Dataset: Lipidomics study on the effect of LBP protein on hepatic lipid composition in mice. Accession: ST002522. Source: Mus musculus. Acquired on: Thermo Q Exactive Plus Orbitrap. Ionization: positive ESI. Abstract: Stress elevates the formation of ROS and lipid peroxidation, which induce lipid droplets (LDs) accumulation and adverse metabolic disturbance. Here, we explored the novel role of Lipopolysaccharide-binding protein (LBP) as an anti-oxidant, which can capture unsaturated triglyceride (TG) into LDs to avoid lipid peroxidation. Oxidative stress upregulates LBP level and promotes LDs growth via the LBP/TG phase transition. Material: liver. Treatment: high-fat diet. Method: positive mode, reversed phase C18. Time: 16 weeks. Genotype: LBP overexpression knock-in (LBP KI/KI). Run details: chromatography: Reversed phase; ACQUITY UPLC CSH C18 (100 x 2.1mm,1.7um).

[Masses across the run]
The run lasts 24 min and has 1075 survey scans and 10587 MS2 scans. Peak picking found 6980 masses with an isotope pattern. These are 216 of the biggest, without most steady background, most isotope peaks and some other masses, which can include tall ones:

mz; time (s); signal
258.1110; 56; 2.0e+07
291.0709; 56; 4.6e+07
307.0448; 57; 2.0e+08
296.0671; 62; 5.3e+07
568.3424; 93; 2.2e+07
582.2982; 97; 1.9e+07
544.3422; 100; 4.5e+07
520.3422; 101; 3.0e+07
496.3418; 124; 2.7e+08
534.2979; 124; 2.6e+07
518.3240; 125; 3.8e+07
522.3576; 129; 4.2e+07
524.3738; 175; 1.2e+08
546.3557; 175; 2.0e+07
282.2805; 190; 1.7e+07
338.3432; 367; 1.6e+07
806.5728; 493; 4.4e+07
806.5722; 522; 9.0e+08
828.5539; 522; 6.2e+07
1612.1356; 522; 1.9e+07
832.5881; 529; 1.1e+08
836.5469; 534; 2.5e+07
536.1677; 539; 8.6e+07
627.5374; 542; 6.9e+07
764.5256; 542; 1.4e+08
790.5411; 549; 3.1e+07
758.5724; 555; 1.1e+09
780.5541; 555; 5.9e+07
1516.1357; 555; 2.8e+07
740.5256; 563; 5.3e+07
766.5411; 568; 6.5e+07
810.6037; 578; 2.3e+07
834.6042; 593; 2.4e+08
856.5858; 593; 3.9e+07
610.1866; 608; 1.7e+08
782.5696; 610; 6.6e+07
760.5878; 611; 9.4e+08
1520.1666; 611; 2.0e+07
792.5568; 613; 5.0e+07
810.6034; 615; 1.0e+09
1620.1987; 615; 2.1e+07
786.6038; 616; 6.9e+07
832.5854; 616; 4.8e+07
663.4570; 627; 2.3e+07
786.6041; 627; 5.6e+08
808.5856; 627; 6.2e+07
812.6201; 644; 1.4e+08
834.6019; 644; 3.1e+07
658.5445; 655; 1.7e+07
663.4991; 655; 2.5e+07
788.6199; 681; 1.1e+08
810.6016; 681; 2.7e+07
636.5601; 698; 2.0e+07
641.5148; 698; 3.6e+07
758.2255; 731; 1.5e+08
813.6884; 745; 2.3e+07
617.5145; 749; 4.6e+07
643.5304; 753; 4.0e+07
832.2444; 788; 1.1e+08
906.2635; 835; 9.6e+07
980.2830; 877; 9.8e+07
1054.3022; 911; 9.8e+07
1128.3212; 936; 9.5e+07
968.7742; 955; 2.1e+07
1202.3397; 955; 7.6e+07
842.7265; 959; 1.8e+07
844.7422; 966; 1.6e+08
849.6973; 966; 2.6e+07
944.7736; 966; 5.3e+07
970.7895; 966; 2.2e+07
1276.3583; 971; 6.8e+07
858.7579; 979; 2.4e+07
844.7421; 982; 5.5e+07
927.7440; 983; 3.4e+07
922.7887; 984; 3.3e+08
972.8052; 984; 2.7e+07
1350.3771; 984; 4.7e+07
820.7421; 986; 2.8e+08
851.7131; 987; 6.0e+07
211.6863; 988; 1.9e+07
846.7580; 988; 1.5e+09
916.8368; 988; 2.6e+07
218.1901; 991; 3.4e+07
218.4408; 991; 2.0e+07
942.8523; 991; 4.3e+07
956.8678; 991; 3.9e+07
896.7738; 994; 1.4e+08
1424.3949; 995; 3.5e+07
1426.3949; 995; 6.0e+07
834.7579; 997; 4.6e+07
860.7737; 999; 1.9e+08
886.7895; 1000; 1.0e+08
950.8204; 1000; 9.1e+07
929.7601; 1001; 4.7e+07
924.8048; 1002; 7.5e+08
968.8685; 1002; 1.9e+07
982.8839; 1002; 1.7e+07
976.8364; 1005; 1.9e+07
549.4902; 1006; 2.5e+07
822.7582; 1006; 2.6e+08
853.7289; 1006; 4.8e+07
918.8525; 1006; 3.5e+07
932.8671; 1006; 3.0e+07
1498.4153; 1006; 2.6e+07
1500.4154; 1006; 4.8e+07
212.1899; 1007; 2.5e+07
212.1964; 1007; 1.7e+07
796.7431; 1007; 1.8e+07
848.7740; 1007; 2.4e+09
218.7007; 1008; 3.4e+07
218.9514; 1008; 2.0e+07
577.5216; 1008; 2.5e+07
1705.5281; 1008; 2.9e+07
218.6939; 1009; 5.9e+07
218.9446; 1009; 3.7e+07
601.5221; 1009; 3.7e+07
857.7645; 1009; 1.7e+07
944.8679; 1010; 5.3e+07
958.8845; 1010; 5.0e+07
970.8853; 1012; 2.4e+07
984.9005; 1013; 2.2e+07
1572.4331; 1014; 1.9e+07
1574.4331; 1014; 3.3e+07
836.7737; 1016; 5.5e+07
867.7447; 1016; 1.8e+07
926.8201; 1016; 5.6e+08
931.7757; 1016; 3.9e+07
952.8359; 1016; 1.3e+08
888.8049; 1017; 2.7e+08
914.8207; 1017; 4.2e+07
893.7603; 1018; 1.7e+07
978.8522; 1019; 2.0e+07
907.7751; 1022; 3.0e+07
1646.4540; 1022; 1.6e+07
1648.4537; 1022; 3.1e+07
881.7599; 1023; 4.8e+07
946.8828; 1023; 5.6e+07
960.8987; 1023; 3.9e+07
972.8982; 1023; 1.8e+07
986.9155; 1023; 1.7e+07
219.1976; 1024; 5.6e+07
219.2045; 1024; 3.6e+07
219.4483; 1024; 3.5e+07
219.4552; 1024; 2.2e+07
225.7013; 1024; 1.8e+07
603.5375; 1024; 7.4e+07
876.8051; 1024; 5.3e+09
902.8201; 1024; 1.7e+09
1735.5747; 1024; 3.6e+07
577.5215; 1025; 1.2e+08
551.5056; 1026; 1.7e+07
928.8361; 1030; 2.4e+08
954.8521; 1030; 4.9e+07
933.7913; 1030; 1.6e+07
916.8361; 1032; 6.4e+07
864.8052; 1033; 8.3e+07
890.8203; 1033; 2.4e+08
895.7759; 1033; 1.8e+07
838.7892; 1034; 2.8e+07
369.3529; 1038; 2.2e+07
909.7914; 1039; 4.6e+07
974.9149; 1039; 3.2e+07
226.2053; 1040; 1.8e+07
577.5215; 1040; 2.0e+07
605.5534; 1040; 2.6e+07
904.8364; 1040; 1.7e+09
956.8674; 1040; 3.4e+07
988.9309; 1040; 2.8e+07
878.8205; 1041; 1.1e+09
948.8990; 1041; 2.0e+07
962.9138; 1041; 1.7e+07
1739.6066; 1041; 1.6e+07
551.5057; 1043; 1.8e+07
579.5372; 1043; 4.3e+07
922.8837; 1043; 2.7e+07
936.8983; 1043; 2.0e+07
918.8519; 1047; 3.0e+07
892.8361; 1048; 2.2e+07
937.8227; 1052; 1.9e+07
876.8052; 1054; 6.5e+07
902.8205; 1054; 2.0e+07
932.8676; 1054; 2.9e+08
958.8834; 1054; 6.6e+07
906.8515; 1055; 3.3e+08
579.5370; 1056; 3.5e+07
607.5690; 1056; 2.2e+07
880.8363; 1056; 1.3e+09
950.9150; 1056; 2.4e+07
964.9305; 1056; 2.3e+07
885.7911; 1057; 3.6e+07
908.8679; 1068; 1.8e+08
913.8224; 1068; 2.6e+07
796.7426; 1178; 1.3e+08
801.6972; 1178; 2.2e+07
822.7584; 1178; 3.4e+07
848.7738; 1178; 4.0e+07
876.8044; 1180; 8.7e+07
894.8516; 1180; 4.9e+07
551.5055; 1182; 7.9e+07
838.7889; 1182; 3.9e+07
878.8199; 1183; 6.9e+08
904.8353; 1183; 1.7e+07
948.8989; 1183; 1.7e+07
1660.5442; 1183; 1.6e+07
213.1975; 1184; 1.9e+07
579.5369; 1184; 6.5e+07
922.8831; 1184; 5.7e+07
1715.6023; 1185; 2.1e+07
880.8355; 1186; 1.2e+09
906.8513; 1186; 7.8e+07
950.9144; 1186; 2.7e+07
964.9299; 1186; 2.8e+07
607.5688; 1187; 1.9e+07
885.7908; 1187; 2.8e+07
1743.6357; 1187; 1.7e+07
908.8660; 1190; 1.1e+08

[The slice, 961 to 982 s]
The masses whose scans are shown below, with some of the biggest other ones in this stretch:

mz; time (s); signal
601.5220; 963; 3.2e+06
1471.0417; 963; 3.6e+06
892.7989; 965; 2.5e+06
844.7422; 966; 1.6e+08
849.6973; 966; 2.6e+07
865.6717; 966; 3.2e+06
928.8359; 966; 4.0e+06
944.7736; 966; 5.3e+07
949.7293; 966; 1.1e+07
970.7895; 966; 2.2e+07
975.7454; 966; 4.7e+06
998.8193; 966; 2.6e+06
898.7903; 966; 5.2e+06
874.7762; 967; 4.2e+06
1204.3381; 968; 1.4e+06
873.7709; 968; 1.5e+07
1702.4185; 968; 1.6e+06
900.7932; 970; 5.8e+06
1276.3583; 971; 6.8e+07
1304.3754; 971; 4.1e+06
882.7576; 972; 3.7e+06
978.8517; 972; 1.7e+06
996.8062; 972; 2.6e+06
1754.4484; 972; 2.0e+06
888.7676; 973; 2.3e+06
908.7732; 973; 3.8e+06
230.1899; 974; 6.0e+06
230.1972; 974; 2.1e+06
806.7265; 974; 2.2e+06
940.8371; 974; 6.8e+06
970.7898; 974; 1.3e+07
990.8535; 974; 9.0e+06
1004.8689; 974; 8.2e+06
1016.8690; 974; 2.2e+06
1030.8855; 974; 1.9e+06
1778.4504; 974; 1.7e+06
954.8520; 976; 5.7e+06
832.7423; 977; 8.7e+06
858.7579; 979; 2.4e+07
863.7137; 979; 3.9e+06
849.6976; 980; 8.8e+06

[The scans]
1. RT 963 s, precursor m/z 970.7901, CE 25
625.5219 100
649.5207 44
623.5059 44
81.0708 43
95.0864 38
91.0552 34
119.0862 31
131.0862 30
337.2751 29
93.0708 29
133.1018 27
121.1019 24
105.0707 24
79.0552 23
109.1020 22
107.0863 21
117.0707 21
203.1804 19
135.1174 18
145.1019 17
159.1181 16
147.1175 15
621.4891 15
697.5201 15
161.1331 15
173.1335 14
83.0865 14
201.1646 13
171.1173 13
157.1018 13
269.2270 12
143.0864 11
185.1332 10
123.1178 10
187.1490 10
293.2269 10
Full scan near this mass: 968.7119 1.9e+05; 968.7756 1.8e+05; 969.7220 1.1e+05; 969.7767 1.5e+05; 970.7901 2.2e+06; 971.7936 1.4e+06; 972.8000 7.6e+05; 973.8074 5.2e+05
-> Ion C63H104NO6+, likely [M+NH4]+ of C63H100O6; structure open.
Assigned peaks: m/z 79.0552 C6H7+; m/z 81.0708 C6H9+; m/z 83.0865 C6H11+; m/z 91.0552 C7H7+; m/z 93.0708 C7H9+; m/z 95.0864 C7H11+; m/z 105.0707 C8H9+; m/z 107.0863 C8H11+; m/z 109.1020 C8H13+; m/z 117.0707 C9H9+; m/z 119.0862 C9H11+; m/z 121.1019 C9H13+; m/z 123.1178 C9H15+; m/z 131.0862 C10H11+; m/z 133.1018 C10H13+; m/z 135.1174 C10H15+; m/z 143.0864 C11H11+; m/z 145.1019 C11H13+; m/z 147.1175 C11H15+; m/z 157.1018 C12H13+; m/z 159.1181 C12H15+; m/z 161.1331 C12H17+; m/z 171.1173 C13H15+; m/z 173.1335 C13H17+; m/z 185.1332 C14H17+; m/z 187.1490 C14H19+; m/z 201.1646 C15H21+; m/z 203.1804 C15H23+; m/z 337.2751 C21H37O3+; m/z 623.5059 C41H67O4+; m/z 625.5219 C41H69O4+

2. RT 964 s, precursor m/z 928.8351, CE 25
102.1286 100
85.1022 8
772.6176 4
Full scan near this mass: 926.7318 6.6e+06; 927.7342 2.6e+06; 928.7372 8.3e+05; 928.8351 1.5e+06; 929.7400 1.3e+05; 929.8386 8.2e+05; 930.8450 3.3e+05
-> Best ion formula, uncertain: C59H110NO6+.
Assigned peaks: m/z 85.1022 C6H13+

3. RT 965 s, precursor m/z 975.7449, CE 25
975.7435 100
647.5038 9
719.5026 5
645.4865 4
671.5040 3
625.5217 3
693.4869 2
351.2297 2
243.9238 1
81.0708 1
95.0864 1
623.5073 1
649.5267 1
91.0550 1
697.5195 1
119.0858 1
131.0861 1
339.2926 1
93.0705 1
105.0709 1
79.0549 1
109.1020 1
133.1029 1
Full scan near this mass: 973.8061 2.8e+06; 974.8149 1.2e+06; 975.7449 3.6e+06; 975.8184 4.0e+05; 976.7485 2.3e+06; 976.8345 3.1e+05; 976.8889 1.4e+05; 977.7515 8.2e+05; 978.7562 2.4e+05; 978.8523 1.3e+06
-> Appears at about the same time as scan 1, and together they fit one molecule, C63H100O6, as [M+NH4]+ there and [M+Na]+ here. The ion is then C63H100NaO6+.
Assigned peaks: m/z 79.0549 C6H7+; m/z 81.0708 C6H9+; m/z 91.0550 C7H7+; m/z 93.0705 C7H9+; m/z 95.0864 C7H11+; m/z 105.0709 C8H9+; m/z 109.1020 C8H13+; m/z 119.0858 C9H11+; m/z 131.0861 C10H11+; m/z 133.1029 C10H13+; m/z 339.2926 C21H39O3+; m/z 647.5038 C41H68NaO4+; m/z 649.5267 C43H69O4+; m/z 671.5040 C43H68NaO4+; m/z 697.5195 C45H70NaO4+; m/z 975.7435 C63H100NaO6+ (precursor)

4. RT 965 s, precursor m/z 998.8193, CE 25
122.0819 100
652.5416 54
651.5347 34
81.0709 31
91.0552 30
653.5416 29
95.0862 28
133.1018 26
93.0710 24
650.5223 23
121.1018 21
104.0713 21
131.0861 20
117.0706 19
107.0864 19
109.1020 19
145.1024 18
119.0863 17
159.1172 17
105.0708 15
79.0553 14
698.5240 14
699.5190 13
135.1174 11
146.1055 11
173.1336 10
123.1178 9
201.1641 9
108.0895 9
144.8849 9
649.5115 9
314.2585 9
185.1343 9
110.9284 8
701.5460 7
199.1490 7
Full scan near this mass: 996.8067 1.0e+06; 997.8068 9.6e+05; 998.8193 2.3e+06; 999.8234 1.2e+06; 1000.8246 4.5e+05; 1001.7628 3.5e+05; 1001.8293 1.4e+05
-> The ion is C65H108NO6+. Likely class: Glycerolipids. This scan alone may not settle the call.
Assigned peaks: m/z 79.0553 C6H7+; m/z 81.0709 C6H9+; m/z 91.0552 C7H7+; m/z 93.0710 C7H9+; m/z 95.0862 C7H11+; m/z 105.0708 C8H9+; m/z 107.0864 C8H11+; m/z 109.1020 C8H13+; m/z 117.0706 C9H9+; m/z 119.0863 C9H11+; m/z 121.1018 C9H13+; m/z 123.1178 C9H15+; m/z 131.0861 C10H11+; m/z 133.1018 C10H13+; m/z 135.1174 C10H15+; m/z 145.1024 C11H13+; m/z 159.1172 C12H15+; m/z 173.1336 C13H17+; m/z 185.1343 C14H17+; m/z 199.1490 C15H19+; m/z 650.5223 C42H68NO4+; m/z 653.5416 C42H71NO4+•

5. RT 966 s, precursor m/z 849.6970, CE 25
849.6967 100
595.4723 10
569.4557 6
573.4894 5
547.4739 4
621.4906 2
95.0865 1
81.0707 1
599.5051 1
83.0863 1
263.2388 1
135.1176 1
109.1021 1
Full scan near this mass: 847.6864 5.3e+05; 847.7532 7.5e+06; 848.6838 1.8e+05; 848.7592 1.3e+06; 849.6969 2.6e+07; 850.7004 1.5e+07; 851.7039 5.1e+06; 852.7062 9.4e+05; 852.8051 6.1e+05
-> Best ion formula, uncertain: C53H94NaO6+.
Assigned peaks: m/z 81.0707 C6H9+; m/z 83.0863 C6H11+; m/z 95.0865 C7H11+; m/z 109.1021 C8H13+; m/z 135.1176 C10H15+; m/z 263.2388 C18H31O+; m/z 547.4739 C33H64NaO4+; m/z 573.4894 C35H66NaO4+; m/z 595.4723 C37H64NaO4+; m/z 599.5051 C37H68NaO4+; m/z 621.4906 C39H66NaO4+; m/z 849.6967 C53H94NaO6+ (precursor)

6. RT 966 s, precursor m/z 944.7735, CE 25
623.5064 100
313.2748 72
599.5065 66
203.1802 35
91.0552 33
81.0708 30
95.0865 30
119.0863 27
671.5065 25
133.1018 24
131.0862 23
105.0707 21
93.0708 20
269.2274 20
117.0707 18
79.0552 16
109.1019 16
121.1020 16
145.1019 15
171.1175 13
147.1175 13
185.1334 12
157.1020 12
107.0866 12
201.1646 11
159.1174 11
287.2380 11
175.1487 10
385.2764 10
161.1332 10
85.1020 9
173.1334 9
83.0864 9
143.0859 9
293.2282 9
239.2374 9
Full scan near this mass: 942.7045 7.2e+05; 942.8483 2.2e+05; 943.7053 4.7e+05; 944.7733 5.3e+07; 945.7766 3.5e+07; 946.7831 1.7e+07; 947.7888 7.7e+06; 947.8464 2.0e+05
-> [M+NH4]+ of TG 58:10, C61H98O6 (rule-based lipid annotation).
Assigned peaks: m/z 79.0552 C6H7+; m/z 81.0708 C6H9+; m/z 83.0864 C6H11+; m/z 85.1020 C6H13+; m/z 91.0552 C7H7+; m/z 93.0708 C7H9+; m/z 95.0865 C7H11+; m/z 105.0707 C8H9+; m/z 107.0866 C8H11+; m/z 109.1019 C8H13+; m/z 117.0707 C9H9+; m/z 119.0863 C9H11+; m/z 121.1020 C9H13+; m/z 131.0862 C10H11+; m/z 133.1018 C10H13+; m/z 143.0859 C11H11+; m/z 145.1019 C11H13+; m/z 147.1175 C11H15+; m/z 157.1020 C12H13+; m/z 159.1174 C12H15+; m/z 161.1332 C12H17+; m/z 171.1175 C13H15+; m/z 173.1334 C13H17+; m/z 175.1487 C13H19+; m/z 185.1334 C14H17+; m/z 201.1646 C15H21+; m/z 203.1802 C15H23+; m/z 293.2282 C22H29+; m/z 385.2764 C25H37O3+; m/z 599.5065 C39H67O4+; m/z 623.5064 C41H67O4+; m/z 671.5065 C45H67O4+

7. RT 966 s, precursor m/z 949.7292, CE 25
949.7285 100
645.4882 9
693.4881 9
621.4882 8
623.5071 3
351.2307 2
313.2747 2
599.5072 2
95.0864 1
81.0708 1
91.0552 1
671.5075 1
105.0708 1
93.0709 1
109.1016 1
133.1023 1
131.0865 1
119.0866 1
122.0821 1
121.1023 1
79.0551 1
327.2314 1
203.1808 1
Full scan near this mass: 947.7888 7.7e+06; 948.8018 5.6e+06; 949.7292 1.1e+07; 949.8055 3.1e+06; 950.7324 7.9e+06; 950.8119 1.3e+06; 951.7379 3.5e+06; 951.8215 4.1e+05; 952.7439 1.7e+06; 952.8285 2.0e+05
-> Appears at about the same time as scan 6, and together they fit one molecule, C61H98O6, as [M+NH4]+ there and [M+Na]+ here. So this ion is probably C61H98NaO6+.
Assigned peaks: m/z 79.0551 C6H7+; m/z 81.0708 C6H9+; m/z 91.0552 C7H7+; m/z 93.0709 C7H9+; m/z 95.0864 C7H11+; m/z 105.0708 C8H9+; m/z 109.1016 C8H13+; m/z 119.0866 C9H11+; m/z 121.1023 C9H13+; m/z 131.0865 C10H11+; m/z 133.1023 C10H13+; m/z 203.1808 C15H23+; m/z 327.2314 C20H32NaO2+; m/z 621.4882 C39H66NaO4+; m/z 645.4882 C41H66NaO4+; m/z 693.4881 C45H66NaO4+; m/z 949.7285 C61H98NaO6+ (precursor)

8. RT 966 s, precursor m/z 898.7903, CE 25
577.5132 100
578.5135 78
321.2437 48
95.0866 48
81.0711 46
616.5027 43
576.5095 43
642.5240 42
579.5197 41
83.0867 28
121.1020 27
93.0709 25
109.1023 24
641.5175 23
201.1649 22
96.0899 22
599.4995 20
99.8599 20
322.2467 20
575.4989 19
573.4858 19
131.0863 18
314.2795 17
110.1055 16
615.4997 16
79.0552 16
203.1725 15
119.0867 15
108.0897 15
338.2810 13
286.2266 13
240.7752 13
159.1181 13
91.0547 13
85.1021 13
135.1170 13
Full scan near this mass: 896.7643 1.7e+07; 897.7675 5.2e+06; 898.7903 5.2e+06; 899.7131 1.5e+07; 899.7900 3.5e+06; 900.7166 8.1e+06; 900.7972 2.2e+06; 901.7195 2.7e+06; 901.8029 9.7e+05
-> The ion is C57H104NO6+.
Assigned peaks: m/z 79.0552 C6H7+; m/z 81.0711 C6H9+; m/z 83.0867 C6H11+; m/z 85.1021 C6H13+; m/z 91.0547 C7H7+; m/z 93.0709 C7H9+; m/z 95.0866 C7H11+; m/z 109.1023 C8H13+; m/z 119.0867 C9H11+; m/z 121.1020 C9H13+; m/z 131.0863 C10H11+; m/z 135.1170 C10H15+; m/z 159.1181 C12H15+; m/z 201.1649 C15H21+; m/z 321.2437 C20H33O3+; m/z 577.5132 C36H67NO4+•; m/z 579.5197 C40H67O2+; m/z 641.5175 C41H69O5+

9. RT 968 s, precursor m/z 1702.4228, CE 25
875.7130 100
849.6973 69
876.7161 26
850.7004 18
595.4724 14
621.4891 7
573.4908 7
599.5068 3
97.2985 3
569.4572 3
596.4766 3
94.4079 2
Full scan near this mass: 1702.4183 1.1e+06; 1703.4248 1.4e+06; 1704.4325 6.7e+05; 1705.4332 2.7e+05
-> Best ion formula, uncertain: C110H189O12+. Another ion of the same compound would help confirm this. Much of the strong signal is not assigned to this ion.

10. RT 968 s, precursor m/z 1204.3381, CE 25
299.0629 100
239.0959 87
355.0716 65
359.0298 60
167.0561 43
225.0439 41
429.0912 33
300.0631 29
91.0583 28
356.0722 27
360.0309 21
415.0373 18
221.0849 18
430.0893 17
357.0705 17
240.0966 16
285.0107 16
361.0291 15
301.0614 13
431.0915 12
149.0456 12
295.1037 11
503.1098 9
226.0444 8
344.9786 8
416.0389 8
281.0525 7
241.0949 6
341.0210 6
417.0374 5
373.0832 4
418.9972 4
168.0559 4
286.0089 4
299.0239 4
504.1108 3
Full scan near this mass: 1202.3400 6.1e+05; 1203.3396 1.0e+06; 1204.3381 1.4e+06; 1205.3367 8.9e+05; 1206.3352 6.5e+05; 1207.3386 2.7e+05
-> Likely siloxane background ion.

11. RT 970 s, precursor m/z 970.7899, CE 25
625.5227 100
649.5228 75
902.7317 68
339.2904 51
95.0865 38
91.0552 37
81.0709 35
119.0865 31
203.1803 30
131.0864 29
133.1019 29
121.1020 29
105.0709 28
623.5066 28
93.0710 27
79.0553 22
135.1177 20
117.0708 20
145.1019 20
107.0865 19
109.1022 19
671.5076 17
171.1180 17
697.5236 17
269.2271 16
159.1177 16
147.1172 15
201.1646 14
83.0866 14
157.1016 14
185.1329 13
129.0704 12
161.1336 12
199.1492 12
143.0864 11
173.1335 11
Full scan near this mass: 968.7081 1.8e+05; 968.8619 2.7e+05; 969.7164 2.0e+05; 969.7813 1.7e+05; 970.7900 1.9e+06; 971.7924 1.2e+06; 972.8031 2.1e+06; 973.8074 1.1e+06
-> The ion is C63H104NO6+.
Assigned peaks: m/z 79.0553 C6H7+; m/z 81.0709 C6H9+; m/z 83.0866 C6H11+; m/z 91.0552 C7H7+; m/z 93.0710 C7H9+; m/z 95.0865 C7H11+; m/z 105.0709 C8H9+; m/z 107.0865 C8H11+; m/z 109.1022 C8H13+; m/z 117.0708 C9H9+; m/z 119.0865 C9H11+; m/z 121.1020 C9H13+; m/z 129.0704 C10H9+; m/z 131.0864 C10H11+; m/z 133.1019 C10H13+; m/z 135.1177 C10H15+; m/z 143.0864 C11H11+; m/z 145.1019 C11H13+; m/z 147.1172 C11H15+; m/z 157.1016 C12H13+; m/z 159.1177 C12H15+; m/z 161.1336 C12H17+; m/z 171.1180 C13H15+; m/z 173.1335 C13H17+; m/z 199.1492 C15H19+; m/z 201.1646 C15H21+; m/z 203.1803 C15H23+; m/z 623.5066 C41H67O4+; m/z 625.5227 C41H69O4+; m/z 649.5228 C43H69O4+; m/z 671.5076 C45H67O4+; m/z 697.5236 C47H69O4+; m/z 902.7317 C58H96NO6+ (C5H8 lost)

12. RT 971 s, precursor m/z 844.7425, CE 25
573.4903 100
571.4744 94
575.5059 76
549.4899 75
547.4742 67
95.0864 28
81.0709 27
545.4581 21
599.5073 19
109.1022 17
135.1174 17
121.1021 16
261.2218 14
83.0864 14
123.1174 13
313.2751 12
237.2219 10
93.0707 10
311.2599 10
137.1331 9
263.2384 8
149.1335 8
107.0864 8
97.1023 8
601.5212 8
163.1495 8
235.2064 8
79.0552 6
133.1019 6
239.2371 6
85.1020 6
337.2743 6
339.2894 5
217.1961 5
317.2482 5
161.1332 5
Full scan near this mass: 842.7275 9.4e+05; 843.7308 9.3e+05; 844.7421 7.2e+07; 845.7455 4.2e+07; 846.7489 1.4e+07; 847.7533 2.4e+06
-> Elutes with scan 5, and the two masses fit one molecule, C53H94O6, as [M+Na]+ there and [M+NH4]+ here. [M+NH4]+ of TG 50:4, C53H94O6 (rule-based lipid annotation).
Assigned peaks: m/z 79.0552 C6H7+; m/z 81.0709 C6H9+; m/z 83.0864 C6H11+; m/z 85.1020 C6H13+; m/z 93.0707 C7H9+; m/z 95.0864 C7H11+; m/z 97.1023 C7H13+; m/z 107.0864 C8H11+; m/z 109.1022 C8H13+; m/z 121.1021 C9H13+; m/z 123.1174 C9H15+; m/z 133.1019 C10H13+; m/z 135.1174 C10H15+; m/z 137.1331 C10H17+; m/z 149.1335 C11H17+; m/z 161.1332 C12H17+; m/z 163.1495 C12H19+; m/z 217.1961 C16H25+; m/z 263.2384 C18H31O+; m/z 311.2599 C19H35O3+; m/z 313.2751 C19H37O3+; m/z 547.4742 C35H63O4+; m/z 571.4744 C37H63O4+; m/z 573.4903 C37H65O4+; m/z 575.5059 C37H67O4+; m/z 599.5073 C39H67O4+

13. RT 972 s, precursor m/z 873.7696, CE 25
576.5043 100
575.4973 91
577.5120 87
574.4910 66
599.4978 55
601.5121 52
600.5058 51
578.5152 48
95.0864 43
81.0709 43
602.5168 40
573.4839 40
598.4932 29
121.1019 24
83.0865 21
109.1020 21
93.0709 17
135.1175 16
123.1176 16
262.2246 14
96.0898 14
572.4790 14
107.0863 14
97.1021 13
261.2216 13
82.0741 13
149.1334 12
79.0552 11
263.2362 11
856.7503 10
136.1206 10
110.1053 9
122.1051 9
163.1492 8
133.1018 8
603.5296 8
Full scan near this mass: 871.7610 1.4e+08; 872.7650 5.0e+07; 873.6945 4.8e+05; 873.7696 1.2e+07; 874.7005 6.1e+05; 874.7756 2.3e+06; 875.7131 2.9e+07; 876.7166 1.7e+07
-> The ion is C54H101N2O6+. Another ion of the same compound would help confirm this.
Assigned peaks: m/z 79.0552 C6H7+; m/z 81.0709 C6H9+; m/z 83.0865 C6H11+; m/z 93.0709 C7H9+; m/z 95.0864 C7H11+; m/z 97.1021 C7H13+; m/z 107.0863 C8H11+; m/z 109.1020 C8H13+; m/z 121.1019 C9H13+; m/z 123.1176 C9H15+; m/z 133.1018 C10H13+; m/z 135.1175 C10H15+; m/z 149.1334 C11H17+; m/z 163.1492 C12H19+; m/z 263.2362 C13H31N2O3+; m/z 575.4973 C36H65NO4+•; m/z 576.5043 C36H66NO4+; m/z 577.5120 C36H67NO4+•; m/z 599.4978 C38H65NO4+•; m/z 600.5058 C38H66NO4+; m/z 601.5121 C38H67NO4+•; m/z 602.5168 C38H68NO4+

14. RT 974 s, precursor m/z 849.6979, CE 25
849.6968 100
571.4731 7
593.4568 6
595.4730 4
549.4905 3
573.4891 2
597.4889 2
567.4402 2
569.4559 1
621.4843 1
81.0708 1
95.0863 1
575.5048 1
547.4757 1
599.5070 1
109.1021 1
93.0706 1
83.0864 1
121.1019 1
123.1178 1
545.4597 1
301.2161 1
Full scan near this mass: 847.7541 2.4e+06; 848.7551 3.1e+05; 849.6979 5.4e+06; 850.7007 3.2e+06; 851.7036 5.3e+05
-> Elutes with scan 12, and together they fit one molecule, C53H94O6, as [M+NH4]+ there and [M+Na]+ here. The ion is then C53H94NaO6+.
Assigned peaks: m/z 81.0708 C6H9+; m/z 83.0864 C6H11+; m/z 93.0706 C7H9+; m/z 95.0863 C7H11+; m/z 109.1021 C8H13+; m/z 121.1019 C9H13+; m/z 123.1178 C9H15+; m/z 301.2161 C18H30NaO2+; m/z 571.4731 C35H64NaO4+; m/z 573.4891 C35H66NaO4+; m/z 575.5048 C35H68NaO4+; m/z 593.4568 C37H62NaO4+; m/z 595.4730 C37H64NaO4+; m/z 597.4889 C37H66NaO4+; m/z 849.6968 C53H94NaO6+ (precursor)

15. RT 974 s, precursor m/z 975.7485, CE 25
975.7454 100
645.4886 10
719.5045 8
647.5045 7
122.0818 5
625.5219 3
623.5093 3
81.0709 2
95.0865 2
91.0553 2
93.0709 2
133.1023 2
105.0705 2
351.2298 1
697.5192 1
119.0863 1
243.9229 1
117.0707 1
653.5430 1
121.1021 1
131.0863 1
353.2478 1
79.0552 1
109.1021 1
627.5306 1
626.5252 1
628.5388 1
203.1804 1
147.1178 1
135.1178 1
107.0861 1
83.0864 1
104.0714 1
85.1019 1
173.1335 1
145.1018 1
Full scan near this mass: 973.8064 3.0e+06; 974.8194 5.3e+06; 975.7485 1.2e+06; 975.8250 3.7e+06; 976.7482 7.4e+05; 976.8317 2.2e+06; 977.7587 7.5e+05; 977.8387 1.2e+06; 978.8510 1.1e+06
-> Appears at about the same time as scan 1, and together they fit one molecule, C63H100O6, as [M+NH4]+ there and [M+Na]+ here. The ion is then C63H100NaO6+.
Assigned peaks: m/z 79.0552 C6H7+; m/z 81.0709 C6H9+; m/z 83.0864 C6H11+; m/z 85.1019 C6H13+; m/z 91.0553 C7H7+; m/z 93.0709 C7H9+; m/z 95.0865 C7H11+; m/z 105.0705 C8H9+; m/z 107.0861 C8H11+; m/z 109.1021 C8H13+; m/z 117.0707 C9H9+; m/z 119.0863 C9H11+; m/z 121.1021 C9H13+; m/z 131.0863 C10H11+; m/z 133.1023 C10H13+; m/z 135.1178 C10H15+; m/z 145.1018 C11H13+; m/z 147.1178 C11H15+; m/z 173.1335 C13H17+; m/z 203.1804 C15H23+; m/z 353.2478 C22H34NaO2+; m/z 623.5093 C41H67O4+; m/z 645.4886 C41H66NaO4+; m/z 647.5045 C41H68NaO4+; m/z 719.5045 C47H68NaO4+; m/z 975.7454 C63H100NaO6+ (precursor)

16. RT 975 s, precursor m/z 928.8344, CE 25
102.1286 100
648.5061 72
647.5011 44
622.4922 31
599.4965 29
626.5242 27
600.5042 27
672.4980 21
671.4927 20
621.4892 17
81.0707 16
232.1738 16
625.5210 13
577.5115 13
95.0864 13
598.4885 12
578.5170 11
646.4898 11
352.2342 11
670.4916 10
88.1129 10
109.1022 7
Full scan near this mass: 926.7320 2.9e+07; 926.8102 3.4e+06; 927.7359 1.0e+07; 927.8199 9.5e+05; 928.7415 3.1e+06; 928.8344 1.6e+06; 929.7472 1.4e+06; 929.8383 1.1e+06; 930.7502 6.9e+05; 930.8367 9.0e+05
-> Best ion formula, uncertain: C59H110NO6+. This scan alone may not settle the call. The spectrum may be mixed.

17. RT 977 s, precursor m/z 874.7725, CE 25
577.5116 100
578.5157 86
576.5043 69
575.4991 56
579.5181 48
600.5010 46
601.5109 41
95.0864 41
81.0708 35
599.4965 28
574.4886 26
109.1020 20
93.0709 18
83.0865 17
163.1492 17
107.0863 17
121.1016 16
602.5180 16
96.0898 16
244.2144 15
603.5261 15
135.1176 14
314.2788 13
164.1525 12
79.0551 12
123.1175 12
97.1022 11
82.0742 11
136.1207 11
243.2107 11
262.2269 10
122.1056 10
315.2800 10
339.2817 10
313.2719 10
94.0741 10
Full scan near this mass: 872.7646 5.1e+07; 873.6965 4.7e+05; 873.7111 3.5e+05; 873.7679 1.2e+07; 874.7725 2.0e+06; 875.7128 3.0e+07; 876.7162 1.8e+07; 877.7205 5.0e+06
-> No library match. No formula scored well. By mass alone: 163.1492 C12H19+, 135.1176 C10H15+, 123.1175 C9H15+, 121.1016 C9H13+, 109.1020 C8H13+, 107.0863 C8H11+, 97.1022 C7H13+, 95.0864 C7H11+, 93.0709 C7H9+, 83.0865 C6H11+, 81.0708 C6H9+, 79.0551 C6H7+.

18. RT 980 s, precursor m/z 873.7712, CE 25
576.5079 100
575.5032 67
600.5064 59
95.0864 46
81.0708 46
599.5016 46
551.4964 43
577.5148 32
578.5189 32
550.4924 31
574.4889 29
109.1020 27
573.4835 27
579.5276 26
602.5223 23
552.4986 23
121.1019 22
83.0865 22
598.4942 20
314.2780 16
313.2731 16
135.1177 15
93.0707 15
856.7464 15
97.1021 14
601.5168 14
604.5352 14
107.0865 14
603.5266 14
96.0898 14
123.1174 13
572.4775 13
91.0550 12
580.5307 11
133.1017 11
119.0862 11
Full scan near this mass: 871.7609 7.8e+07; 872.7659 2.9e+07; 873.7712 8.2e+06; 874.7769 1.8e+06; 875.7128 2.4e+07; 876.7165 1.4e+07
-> Best ion formula, uncertain: C54H101N2O6+. Another ion of the same compound would help confirm this.
Assigned peaks: m/z 81.0708 C6H9+; m/z 83.0865 C6H11+; m/z 91.0550 C7H7+; m/z 93.0707 C7H9+; m/z 95.0864 C7H11+; m/z 97.1021 C7H13+; m/z 107.0865 C8H11+; m/z 109.1020 C8H13+; m/z 119.0862 C9H11+; m/z 121.1019 C9H13+; m/z 123.1174 C9H15+; m/z 133.1017 C10H13+; m/z 135.1177 C10H15+; m/z 574.4889 C36H64NO4+; m/z 575.5032 C32H67N2O6+; m/z 578.5189 C36H68NO4+; m/z 603.5266 C38H69NO4+•; m/z 604.5352 C38H70NO4+; m/z 856.7464 C54H98NO6+ (NH3 lost)

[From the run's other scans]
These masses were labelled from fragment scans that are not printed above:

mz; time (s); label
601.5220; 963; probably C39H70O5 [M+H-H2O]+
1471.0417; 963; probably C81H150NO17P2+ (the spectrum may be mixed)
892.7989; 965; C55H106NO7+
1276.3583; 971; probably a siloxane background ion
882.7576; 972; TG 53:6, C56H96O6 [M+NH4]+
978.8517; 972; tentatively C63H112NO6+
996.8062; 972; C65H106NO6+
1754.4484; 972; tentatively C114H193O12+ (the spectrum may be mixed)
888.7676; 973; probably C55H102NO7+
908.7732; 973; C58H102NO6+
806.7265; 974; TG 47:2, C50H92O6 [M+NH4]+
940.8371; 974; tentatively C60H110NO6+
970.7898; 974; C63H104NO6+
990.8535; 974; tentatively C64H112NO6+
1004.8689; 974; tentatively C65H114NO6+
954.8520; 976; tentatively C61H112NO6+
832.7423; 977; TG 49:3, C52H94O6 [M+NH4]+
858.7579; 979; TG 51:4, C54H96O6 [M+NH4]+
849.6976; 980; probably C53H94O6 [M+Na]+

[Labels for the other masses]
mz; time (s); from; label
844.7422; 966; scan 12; TG 50:4, C53H94O6 [M+NH4]+
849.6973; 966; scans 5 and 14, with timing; probably [M+Na]+ of the molecule that gives 844.7422 (TG 50:4)
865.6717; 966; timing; probably [M+K]+ of the molecule that gives 844.7422 (TG 50:4)
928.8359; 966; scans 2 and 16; tentatively C59H110NO6+
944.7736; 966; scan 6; TG 58:10, C61H98O6 [M+NH4]+
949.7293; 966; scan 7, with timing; probably [M+Na]+ of the molecule that gives 944.7736 (TG 58:10)
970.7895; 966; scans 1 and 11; probably C63H100O6 [M+NH4]+
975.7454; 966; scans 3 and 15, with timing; probably [M+Na]+ of the molecule that gives 970.7895 (C63H100O6)
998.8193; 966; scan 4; probably C65H108NO6+
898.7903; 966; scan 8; C57H104NO6+
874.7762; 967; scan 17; no label
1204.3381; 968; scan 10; probably a siloxane background ion
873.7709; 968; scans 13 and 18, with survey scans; probably an isotope peak of 870.7579, and not the ion that its scan alone suggests
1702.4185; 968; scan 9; tentatively C110H189O12+ (the spectrum may be mixed)
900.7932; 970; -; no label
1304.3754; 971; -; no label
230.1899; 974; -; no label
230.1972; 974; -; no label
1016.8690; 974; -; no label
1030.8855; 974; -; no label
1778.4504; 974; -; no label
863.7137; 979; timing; probably [M+Na]+ of the molecule that gives 858.7579 (TG 51:4)

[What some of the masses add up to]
- At 966 s, 3 masses probably come from one molecule, TG 50:4 (C53H94O6): 844.7422 [M+NH4]+, 849.6973 [M+Na]+ and 865.6717 [M+K]+.
- At 966 s, 2 masses probably come from one molecule, TG 58:10 (C61H98O6): 944.7736 [M+NH4]+ and 949.7293 [M+Na]+.
- At 966 s, 2 masses probably come from one molecule, C63H100O6: 970.7895 [M+NH4]+ and 975.7454 [M+Na]+.
- At 979 s, 2 masses probably come from one molecule, TG 51:4 (C54H96O6): 858.7579 [M+NH4]+ and 863.7137 [M+Na]+.